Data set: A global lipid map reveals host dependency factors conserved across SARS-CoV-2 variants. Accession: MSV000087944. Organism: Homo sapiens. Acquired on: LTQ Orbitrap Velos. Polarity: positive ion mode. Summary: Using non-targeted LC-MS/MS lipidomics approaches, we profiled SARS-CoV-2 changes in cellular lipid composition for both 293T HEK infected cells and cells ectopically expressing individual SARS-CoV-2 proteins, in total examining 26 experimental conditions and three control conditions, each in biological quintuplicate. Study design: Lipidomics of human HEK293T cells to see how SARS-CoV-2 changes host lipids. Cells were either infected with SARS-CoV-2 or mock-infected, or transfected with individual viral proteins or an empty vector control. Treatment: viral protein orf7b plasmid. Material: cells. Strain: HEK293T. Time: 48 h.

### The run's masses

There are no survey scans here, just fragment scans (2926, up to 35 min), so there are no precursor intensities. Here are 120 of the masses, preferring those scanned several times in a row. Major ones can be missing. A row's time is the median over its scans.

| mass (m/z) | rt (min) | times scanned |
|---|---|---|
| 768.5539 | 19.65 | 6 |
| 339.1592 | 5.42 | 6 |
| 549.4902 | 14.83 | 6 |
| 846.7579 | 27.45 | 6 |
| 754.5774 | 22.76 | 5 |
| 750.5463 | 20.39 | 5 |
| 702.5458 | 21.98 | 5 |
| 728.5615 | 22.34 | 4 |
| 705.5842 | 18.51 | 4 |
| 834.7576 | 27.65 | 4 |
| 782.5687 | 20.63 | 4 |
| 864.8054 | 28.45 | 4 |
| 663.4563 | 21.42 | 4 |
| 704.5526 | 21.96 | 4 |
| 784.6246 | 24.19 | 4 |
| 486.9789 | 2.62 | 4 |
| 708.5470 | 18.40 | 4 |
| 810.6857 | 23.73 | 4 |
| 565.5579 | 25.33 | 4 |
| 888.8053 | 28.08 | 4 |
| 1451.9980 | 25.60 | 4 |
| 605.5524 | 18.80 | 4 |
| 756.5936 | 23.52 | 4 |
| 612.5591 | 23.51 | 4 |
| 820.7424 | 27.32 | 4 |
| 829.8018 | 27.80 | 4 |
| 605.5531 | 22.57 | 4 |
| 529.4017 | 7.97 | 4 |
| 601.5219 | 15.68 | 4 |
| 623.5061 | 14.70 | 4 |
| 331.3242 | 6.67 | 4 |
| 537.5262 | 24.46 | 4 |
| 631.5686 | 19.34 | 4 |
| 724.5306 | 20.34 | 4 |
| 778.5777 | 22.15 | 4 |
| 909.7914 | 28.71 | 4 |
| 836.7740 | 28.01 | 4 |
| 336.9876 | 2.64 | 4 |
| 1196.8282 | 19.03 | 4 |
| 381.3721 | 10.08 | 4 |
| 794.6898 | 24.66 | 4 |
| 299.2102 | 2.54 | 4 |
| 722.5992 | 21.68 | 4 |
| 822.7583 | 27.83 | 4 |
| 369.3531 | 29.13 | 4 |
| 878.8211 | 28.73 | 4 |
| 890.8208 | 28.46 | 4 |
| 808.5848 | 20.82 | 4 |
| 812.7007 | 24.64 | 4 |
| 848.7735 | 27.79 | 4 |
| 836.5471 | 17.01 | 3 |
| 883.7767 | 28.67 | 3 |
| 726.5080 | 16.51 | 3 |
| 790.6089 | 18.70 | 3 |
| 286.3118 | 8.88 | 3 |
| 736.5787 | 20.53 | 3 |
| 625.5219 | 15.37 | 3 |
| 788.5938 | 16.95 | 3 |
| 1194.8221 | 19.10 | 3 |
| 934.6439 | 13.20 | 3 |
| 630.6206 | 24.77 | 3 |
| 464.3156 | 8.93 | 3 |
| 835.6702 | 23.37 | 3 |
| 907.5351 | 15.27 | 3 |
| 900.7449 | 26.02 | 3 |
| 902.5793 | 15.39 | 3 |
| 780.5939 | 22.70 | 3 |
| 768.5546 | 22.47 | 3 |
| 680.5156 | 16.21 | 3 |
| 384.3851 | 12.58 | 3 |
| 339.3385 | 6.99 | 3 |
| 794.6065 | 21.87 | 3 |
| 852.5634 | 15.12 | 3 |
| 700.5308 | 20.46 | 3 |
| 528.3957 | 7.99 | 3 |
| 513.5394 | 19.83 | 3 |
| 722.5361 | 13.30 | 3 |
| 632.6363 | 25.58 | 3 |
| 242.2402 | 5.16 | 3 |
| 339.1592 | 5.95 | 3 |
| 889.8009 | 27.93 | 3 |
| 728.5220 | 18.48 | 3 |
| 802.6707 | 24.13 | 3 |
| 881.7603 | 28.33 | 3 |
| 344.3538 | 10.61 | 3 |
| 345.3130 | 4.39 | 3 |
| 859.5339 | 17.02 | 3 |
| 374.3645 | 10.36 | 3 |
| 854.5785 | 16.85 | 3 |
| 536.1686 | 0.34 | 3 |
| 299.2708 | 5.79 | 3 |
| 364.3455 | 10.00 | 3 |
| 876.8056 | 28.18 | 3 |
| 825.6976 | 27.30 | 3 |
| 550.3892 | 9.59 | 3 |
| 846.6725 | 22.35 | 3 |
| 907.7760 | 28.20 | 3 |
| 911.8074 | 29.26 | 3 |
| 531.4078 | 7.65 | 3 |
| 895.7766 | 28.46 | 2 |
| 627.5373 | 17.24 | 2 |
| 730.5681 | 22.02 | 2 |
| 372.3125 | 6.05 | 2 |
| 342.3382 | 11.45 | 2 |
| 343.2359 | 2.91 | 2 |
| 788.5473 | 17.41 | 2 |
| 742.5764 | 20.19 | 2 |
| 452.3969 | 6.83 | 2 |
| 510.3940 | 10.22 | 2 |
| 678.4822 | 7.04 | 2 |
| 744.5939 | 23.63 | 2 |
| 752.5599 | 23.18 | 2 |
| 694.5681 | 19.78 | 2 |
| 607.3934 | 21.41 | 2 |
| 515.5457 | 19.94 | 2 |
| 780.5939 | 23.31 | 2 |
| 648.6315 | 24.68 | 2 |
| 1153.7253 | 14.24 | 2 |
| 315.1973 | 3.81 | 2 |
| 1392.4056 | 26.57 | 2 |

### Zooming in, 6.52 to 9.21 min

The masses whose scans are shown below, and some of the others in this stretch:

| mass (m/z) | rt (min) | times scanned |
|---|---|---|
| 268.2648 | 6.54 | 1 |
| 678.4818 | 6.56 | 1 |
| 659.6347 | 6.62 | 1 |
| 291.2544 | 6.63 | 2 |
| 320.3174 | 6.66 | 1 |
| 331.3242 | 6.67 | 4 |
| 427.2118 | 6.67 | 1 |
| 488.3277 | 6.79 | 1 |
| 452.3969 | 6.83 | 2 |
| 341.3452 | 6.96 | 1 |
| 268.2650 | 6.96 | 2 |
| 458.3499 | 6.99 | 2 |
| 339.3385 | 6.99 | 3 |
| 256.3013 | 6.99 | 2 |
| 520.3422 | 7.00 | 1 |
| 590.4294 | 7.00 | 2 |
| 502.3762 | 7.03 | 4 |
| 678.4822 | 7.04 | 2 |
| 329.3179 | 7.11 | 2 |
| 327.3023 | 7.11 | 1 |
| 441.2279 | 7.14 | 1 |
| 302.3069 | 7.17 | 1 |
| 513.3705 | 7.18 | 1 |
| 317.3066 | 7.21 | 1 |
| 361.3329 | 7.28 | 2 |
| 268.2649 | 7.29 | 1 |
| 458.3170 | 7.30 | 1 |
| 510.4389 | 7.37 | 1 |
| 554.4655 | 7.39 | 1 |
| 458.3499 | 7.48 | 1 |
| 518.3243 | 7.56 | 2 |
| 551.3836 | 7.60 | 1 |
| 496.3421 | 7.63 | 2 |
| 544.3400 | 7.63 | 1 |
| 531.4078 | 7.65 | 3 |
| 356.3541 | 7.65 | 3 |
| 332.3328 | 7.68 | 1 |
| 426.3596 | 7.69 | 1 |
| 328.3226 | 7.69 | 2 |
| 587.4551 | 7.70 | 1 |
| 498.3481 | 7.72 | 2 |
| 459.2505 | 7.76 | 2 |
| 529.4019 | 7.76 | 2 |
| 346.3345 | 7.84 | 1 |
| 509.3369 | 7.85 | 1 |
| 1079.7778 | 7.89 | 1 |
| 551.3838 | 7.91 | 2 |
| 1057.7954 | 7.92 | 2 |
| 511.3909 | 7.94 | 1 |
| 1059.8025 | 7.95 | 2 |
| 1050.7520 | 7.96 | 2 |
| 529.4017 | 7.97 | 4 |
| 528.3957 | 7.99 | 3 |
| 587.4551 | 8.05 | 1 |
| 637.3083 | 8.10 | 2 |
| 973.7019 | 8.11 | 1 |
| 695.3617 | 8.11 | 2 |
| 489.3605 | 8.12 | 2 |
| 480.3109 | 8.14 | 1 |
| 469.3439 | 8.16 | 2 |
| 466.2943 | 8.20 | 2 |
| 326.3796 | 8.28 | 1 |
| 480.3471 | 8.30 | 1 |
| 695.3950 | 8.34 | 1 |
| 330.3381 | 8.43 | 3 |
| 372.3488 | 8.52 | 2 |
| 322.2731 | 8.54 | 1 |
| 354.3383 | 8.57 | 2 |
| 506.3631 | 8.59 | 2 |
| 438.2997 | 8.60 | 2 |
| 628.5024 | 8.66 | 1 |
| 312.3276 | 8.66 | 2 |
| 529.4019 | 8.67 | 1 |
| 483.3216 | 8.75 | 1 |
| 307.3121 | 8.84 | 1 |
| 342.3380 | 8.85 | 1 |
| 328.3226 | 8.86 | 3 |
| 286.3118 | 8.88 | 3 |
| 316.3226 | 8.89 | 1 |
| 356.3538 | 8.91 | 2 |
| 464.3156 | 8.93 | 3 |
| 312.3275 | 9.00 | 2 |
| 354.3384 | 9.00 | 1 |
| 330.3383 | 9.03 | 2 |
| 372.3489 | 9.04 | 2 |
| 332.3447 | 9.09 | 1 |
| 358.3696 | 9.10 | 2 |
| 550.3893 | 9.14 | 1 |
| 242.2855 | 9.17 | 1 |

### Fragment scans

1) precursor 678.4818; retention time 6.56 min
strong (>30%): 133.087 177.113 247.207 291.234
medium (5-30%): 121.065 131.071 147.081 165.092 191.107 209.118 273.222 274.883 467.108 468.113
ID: Tentatively CCCCCCCCCc1ccc(OCCOCCOCCOCCOCCOCCOCCOCCOCCOCCO)cc1 or a related isomer (C35H64O11, [M+NH4]+). Likely class: Phenol ethers.
Fragment ions: 121.065 C8H9O+; 131.071 C6H11O3+; 133.087 C6H13O3+; 147.081 C10H11O+; 165.092 C10H13O2+; 177.113 C8H17O4+; 191.107 C12H15O2+; 209.118 C12H17O3+; 247.207 C17H27O+; 273.222 C19H29O+; 291.234 C19H31O2+
Candidates for C35H64O11 [M+NH4]+, with the chance of each: CCCCCCCCCc1ccc(OCCOCCOCCOCCOCCOCCOCCOCCOCCOCCO)cc1 34%; CC(C)CC(C)CC(C)c1ccc(OCCOCCOCCOCCOCCOCCOCCOCCOCCOCCO)cc1 6%; CCC(C)CCC(CC)c1ccc(OCCOCCOCCOCCOCCOCCOCCOCCOCCOCCO)cc1 6%; CCCCCCC(C)(C)c1ccc(OCCOCCOCCOCCOCCOCCOCCOCCOCCOCCO)cc1 4%; CC(C)CCCCCCc1ccc(OCCOCCOCCOCCOCCOCCOCCOCCOCCOCCO)cc1 3%; none of these 47%

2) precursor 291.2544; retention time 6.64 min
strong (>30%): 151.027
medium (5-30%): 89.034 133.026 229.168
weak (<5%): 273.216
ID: Ion formula C16H35O4+; adduct and structure open. This scan alone may not settle the call. Some main peaks are unassigned, so the spectrum may be mixed.

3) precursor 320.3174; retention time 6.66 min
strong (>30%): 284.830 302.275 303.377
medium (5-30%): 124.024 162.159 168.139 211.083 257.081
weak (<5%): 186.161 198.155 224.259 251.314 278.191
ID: Ion formula probably C18H42NO3+. Another ion of the same compound would help confirm this. Some main peaks are unassigned, so the spectrum may be mixed.

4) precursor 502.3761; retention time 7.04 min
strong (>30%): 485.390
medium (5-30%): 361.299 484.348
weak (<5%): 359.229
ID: Ion formula C27H52NO7+; adduct and structure open. This scan alone may not settle the call. Some main peaks are unassigned, so the spectrum may be mixed.

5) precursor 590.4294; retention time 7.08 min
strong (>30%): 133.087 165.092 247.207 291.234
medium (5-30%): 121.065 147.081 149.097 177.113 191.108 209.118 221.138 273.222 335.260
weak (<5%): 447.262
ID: Tentatively CCCCCCCCCc1ccc(OCCOCCOCCOCCOCCOCCOCCOCCO)cc1 or a related isomer (C31H56O9, [M+NH4]+).
Fragment ions: 121.065 C8H9O+; 147.081 C10H11O+; 149.097 C10H13O+; 165.092 C10H13O2+; 191.108 C12H15O2+; 209.118 C12H17O3+; 247.207 C17H27O+; 273.222 C19H29O+; 291.234 C19H31O2+; 447.262 C22H39O9+ loss of C9H21N
Candidates for C31H56O9 [M+NH4]+, with the chance of each: CCCCCCCCCc1ccc(OCCOCCOCCOCCOCCOCCOCCOCCO)cc1 32%; CCCCCCC(C)(C)c1ccc(OCCOCCOCCOCCOCCOCCOCCOCCO)cc1 6%; CCC(C)CCC(CC)c1ccc(OCCOCCOCCOCCOCCOCCOCCOCCO)cc1 4%; CCCCC(CCCC)c1ccc(OCCOCCOCCOCCOCCOCCOCCOCCO)cc1 4%; CCCCCC(C)(CC)c1ccc(OCCOCCOCCOCCOCCOCCOCCOCCO)cc1 3%; none of these 51%

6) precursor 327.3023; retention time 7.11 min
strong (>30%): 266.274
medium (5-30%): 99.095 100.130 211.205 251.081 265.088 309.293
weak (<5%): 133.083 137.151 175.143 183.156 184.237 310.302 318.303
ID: Ion formula probably C19H39N2O2+.

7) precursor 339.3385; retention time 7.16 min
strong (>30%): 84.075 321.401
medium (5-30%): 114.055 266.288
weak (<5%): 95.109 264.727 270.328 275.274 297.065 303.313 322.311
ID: Ion formula probably C21H43N2O+. This scan alone may not settle the call. Some main peaks are unassigned, so the spectrum may be mixed.

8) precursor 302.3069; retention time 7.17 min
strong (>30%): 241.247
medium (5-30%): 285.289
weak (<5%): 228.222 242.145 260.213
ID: Ion formula C18H40NO2+; adduct and structure open. Some main peaks are unassigned, so the spectrum may be mixed.

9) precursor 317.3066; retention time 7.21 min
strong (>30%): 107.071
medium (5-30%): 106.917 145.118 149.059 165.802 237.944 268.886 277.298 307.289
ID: Ion formula probably C19H41O3+. This scan alone may not settle the call.

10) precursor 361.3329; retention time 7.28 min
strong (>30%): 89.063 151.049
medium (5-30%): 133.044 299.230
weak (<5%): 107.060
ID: Ion formula C21H45O4+; adduct and structure open. This scan alone may not settle the call. Some main peaks are unassigned, so the spectrum may be mixed.

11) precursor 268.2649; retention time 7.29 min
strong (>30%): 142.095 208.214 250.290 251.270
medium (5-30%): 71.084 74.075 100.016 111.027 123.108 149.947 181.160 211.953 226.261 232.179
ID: Ion formula probably C17H34NO+. This scan alone may not settle the call. Some main peaks are unassigned, so the spectrum may be mixed.

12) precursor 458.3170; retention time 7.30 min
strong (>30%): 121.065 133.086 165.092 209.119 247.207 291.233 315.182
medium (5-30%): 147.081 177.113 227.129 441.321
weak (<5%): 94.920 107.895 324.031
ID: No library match. No confident formula. Low-mass fragments fit 133.086 C6H13O3+, 121.065 C8H9O+. Often a marker: 133.086 (polyethylene glycol unit); isomers are possible.

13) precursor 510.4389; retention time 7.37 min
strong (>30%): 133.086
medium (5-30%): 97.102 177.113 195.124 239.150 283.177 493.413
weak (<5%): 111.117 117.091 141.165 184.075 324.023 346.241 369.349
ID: Tentatively CCCCCCCCCCCCCCCOCCOCCOCCOCCOCCOCCO or a related isomer (C27H56O7, [M+NH4]+). Likely class: Organooxygen compounds.
Fragment ions: 97.102 C7H13+; 111.117 C8H15+; 195.124 C8H19O5+; 239.150 C10H23O6+; 283.177 C12H27O7+; 493.413 C27H57O7+ loss of NH3
Candidates for C27H56O7 [M+NH4]+, with the chance of each: CCCCCCCCCCCCCCCOCCOCCOCCOCCOCCOCCO 27%; none of these 73%

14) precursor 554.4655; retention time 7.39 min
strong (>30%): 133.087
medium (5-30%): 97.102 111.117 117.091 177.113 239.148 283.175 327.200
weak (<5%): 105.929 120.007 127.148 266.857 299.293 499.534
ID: Tentatively CCCCCCCCCCCCCCCOCCOCCOCCOCCOCCOCCOCCO or a related isomer (C29H60O8, [M+NH4]+).
Fragment ions: 97.102 C7H13+; 111.117 C8H15+; 117.091 C6H13O2+
Candidates for C29H60O8 [M+NH4]+, with the chance of each: CCCCCCCCCCCCCCCOCCOCCOCCOCCOCCOCCOCCO 31%; none of these 69%

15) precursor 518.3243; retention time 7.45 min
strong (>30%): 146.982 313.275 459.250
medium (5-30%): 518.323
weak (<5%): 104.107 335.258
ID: A weak lead: LPC 16:0, C24H50NO7P, [M+Na]+.
Fragment ions: 146.982 C2H5NaO4P+; 313.275 C19H37O3+; 459.250 C21H41NaO7P+ loss of C3H9N; 518.323 precursor

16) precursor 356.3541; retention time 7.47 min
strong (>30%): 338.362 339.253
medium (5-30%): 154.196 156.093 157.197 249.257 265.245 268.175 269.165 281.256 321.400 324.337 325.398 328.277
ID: Ion formula probably C22H46NO2+. Some main peaks are unassigned, so the spectrum may be mixed.

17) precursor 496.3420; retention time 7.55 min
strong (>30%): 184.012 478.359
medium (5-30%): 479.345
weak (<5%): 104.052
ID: Elutes with scan 15, and the two masses fit one molecule, C24H50NO7P, as [M+Na]+ there and [M+H]+ here. So this ion is probably C24H51NO7P+.

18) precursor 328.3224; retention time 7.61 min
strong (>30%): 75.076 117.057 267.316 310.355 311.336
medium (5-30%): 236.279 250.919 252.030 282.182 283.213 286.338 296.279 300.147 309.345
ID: Ion formula probably C20H42NO2+. Some main peaks are unassigned, so the spectrum may be mixed.

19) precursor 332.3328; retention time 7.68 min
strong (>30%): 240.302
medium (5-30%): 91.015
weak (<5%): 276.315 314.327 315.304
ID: Ion formula probably C23H42N+. Some main peaks are unassigned, so the spectrum may be mixed.

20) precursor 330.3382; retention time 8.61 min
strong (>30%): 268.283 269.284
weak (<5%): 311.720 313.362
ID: Ion formula probably C20H44NO2+. Some main peaks are unassigned, so the spectrum may be mixed.

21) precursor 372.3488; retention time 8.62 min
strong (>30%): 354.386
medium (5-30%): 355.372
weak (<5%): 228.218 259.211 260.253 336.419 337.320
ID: Ion formula C22H46NO3+; adduct and structure open. This scan alone may not settle the call. Some main peaks are unassigned, so the spectrum may be mixed.

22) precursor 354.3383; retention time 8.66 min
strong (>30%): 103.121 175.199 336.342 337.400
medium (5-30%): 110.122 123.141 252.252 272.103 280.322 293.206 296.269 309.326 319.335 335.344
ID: Ion formula probably C22H44NO2+. This scan alone may not settle the call. Some main peaks are unassigned, so the spectrum may be mixed.

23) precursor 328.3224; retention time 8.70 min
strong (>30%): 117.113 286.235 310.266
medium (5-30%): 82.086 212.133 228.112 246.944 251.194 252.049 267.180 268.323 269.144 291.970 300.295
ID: Ion formula C20H42NO2+; adduct and structure open. Some main peaks are unassigned, so the spectrum may be mixed.

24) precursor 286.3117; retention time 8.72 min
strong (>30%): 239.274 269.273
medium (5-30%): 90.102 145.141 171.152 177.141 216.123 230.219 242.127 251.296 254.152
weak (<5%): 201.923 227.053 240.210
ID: Ion formula probably C18H40NO+.

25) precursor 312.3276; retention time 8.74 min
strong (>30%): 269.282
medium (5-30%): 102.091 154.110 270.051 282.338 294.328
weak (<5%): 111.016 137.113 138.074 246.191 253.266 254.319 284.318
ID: Ion formula probably C20H42NO+. Another ion of the same compound would help confirm this.

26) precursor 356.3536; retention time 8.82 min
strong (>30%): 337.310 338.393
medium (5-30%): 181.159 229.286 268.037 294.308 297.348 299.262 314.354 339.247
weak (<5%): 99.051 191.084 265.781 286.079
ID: Ion formula probably C22H46NO2+. Some main peaks are unassigned, so the spectrum may be mixed.

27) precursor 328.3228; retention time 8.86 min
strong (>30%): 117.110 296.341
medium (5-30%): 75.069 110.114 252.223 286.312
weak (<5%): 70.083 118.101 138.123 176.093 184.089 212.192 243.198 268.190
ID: Ion formula probably C20H42NO2+. Some main peaks are unassigned, so the spectrum may be mixed.

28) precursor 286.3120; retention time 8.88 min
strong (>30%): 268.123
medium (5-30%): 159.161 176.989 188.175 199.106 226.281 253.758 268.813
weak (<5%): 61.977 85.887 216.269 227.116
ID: Ion formula probably C18H40NO+. This scan alone may not settle the call. Some main peaks are unassigned, so the spectrum may be mixed.

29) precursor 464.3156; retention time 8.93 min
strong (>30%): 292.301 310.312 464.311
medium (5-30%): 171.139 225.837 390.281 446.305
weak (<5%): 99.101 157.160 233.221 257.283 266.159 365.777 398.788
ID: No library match. Formula candidates: C23H47NO6P+, score 0.91. If right, neutral C23H46NO6P, [M+H]+. If C23H47NO6P+: assigned product ions: 446.305 C23H45NO5P+, 310.312 C20H40NO+, 292.301 C20H38N+, 171.139 C10H19O2+. Losses from the precursor: H2O to 446.305.

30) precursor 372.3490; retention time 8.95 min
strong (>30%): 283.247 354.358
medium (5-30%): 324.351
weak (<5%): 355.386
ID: Ion formula probably C22H46NO3+. Some main peaks are unassigned, so the spectrum may be mixed.

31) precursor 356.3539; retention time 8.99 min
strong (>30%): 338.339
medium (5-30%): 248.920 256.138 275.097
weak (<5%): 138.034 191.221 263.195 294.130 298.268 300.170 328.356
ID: Ion formula probably C22H46NO2+.

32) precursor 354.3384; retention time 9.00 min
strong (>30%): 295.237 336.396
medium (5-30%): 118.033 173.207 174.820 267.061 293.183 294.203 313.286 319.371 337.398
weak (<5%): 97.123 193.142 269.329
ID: Ion formula probably C22H44NO2+. This scan alone may not settle the call. Some main peaks are unassigned, so the spectrum may be mixed.

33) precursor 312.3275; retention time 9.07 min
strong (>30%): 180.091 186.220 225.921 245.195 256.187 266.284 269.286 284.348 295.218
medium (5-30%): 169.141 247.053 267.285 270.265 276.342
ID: Ion formula probably C20H42NO+. Some main peaks are unassigned, so the spectrum may be mixed.

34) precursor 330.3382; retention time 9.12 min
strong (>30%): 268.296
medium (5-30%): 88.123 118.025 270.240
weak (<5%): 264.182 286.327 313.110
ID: Ion formula C20H44NO2+; adduct and structure open. Some main peaks are unassigned, so the spectrum may be mixed.

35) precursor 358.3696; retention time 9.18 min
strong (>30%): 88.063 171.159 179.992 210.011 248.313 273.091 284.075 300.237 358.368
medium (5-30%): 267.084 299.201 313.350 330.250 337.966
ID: Ion formula probably C22H48NO2+.

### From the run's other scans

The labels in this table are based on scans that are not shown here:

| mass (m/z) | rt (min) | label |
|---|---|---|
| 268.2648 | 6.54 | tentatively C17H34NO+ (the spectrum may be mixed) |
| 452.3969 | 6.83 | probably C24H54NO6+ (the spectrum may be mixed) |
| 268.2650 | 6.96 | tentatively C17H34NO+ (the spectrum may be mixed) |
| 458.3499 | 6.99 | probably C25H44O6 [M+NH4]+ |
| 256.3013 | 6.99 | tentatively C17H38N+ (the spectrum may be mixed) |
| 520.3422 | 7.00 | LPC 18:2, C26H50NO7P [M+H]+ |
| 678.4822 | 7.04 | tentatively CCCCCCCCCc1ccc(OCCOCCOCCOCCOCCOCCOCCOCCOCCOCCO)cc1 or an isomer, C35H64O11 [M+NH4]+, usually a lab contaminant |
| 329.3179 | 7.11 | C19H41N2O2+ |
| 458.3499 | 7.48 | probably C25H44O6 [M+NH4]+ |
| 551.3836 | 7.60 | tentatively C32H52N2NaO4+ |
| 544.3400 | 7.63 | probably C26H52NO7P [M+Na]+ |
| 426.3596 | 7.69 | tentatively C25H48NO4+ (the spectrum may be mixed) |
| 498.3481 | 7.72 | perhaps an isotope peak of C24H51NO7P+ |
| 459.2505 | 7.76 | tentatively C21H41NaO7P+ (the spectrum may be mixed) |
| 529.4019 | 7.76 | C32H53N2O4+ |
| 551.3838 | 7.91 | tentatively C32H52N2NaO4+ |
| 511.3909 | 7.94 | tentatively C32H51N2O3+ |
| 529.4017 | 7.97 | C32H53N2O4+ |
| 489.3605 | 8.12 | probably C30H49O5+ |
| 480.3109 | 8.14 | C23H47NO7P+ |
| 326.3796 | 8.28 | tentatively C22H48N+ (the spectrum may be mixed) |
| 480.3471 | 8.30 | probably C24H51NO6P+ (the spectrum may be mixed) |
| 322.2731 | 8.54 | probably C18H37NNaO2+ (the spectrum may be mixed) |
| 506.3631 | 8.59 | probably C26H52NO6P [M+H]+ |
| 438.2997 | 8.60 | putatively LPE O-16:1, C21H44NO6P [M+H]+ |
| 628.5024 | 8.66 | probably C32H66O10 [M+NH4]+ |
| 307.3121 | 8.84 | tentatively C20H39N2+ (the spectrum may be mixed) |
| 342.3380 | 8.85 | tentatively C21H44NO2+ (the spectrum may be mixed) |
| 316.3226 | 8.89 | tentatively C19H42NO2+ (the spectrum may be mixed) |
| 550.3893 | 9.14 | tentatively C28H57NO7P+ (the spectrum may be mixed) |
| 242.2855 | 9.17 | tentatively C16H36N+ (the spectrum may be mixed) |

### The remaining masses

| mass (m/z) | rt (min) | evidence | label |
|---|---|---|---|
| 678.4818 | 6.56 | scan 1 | tentatively CCCCCCCCCc1ccc(OCCOCCOCCOCCOCCOCCOCCOCCOCCOCCO)cc1 or an isomer, C35H64O11 [M+NH4]+, usually a lab contaminant |
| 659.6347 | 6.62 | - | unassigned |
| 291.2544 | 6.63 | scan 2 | probably C16H35O4+ (the spectrum may be mixed) |
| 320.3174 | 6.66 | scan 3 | tentatively C18H42NO3+ (the spectrum may be mixed) |
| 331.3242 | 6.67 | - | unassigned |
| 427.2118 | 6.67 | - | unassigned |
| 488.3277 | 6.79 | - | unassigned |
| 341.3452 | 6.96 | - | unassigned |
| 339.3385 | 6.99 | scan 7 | tentatively C21H43N2O+ (the spectrum may be mixed) |
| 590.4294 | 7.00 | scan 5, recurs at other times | tentatively CCCCCCCCCc1ccc(OCCOCCOCCOCCOCCOCCOCCOCCO)cc1 or an isomer, C31H56O9 [M+NH4]+, usually a lab contaminant (perhaps background, or a peak's tail) |
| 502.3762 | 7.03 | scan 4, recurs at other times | probably C27H52NO7+ (the spectrum may be mixed) (perhaps background, or a peak's tail) |
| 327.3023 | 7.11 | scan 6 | tentatively C19H39N2O2+ |
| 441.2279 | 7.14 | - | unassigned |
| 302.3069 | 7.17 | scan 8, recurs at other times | probably C18H40NO2+ (the spectrum may be mixed) (perhaps background, or a peak's tail) |
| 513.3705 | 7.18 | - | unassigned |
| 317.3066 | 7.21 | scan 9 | tentatively C19H41O3+ |
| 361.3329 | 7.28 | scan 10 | probably C21H45O4+ (the spectrum may be mixed) |
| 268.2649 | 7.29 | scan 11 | tentatively C17H34NO+ (the spectrum may be mixed) |
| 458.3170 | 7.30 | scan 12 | unassigned |
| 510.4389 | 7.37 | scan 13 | tentatively CCCCCCCCCCCCCCCOCCOCCOCCOCCOCCOCCO or an isomer, C27H56O7 [M+NH4]+, usually a lab contaminant |
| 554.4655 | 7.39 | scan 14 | tentatively CCCCCCCCCCCCCCCOCCOCCOCCOCCOCCOCCOCCO or an isomer, C29H60O8 [M+NH4]+, usually a lab contaminant |
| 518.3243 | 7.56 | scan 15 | tentatively LPC 16:0, C24H50NO7P [M+Na]+ |
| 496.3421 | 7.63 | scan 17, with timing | probably [M+H]+ of the molecule that gives 518.3243 (tentatively LPC 16:0) |
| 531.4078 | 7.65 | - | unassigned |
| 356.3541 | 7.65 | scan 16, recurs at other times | tentatively C22H46NO2+ (the spectrum may be mixed) (perhaps background, or a peak's tail) |
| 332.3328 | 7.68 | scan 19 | tentatively C23H42N+ (the spectrum may be mixed) |
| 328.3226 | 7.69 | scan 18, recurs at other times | tentatively C20H42NO2+ (the spectrum may be mixed) (perhaps background, or a peak's tail) |
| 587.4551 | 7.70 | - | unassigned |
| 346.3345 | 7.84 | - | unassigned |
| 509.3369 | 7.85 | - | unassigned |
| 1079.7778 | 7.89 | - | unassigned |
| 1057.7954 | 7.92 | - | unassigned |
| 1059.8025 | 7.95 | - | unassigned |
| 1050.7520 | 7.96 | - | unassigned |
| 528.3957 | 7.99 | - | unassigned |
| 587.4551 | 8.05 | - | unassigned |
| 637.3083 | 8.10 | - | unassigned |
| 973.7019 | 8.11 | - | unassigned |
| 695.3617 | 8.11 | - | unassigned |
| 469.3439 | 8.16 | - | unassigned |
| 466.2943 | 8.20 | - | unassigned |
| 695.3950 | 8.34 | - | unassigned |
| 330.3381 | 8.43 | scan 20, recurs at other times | tentatively C20H44NO2+ (the spectrum may be mixed) (perhaps background, or a peak's tail) |
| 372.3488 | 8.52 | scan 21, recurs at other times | probably C22H46NO3+ (the spectrum may be mixed) (perhaps background, or a peak's tail) |
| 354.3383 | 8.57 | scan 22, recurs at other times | tentatively C22H44NO2+ (the spectrum may be mixed) (perhaps background, or a peak's tail) |
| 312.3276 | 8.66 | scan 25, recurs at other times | tentatively C20H42NO+ (perhaps background, or a peak's tail) |
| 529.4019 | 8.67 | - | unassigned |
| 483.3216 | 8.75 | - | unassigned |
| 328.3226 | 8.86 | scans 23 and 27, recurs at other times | probably C20H42NO2+ (the spectrum may be mixed) (perhaps background, or a peak's tail) |
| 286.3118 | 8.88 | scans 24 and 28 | tentatively C18H40NO+ |
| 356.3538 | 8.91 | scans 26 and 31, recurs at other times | tentatively C22H46NO2+ (the spectrum may be mixed) (perhaps background, or a peak's tail) |
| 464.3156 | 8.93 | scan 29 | unassigned |
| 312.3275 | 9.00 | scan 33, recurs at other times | tentatively C20H42NO+ (the spectrum may be mixed) (perhaps background, or a peak's tail) |
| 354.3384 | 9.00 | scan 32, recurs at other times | tentatively C22H44NO2+ (the spectrum may be mixed) (perhaps background, or a peak's tail) |
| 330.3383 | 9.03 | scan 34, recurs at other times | probably C20H44NO2+ (the spectrum may be mixed) (perhaps background, or a peak's tail) |
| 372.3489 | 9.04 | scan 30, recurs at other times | tentatively C22H46NO3+ (the spectrum may be mixed) (perhaps background, or a peak's tail) |
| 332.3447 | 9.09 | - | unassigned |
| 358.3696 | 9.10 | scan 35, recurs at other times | tentatively C22H48NO2+ (perhaps background, or a peak's tail) |

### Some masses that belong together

- At 7.56 min, 2 masses probably come from one molecule, tentatively LPC 16:0 (C24H50NO7P): 518.3243 [M+Na]+ and 496.3421 [M+H]+.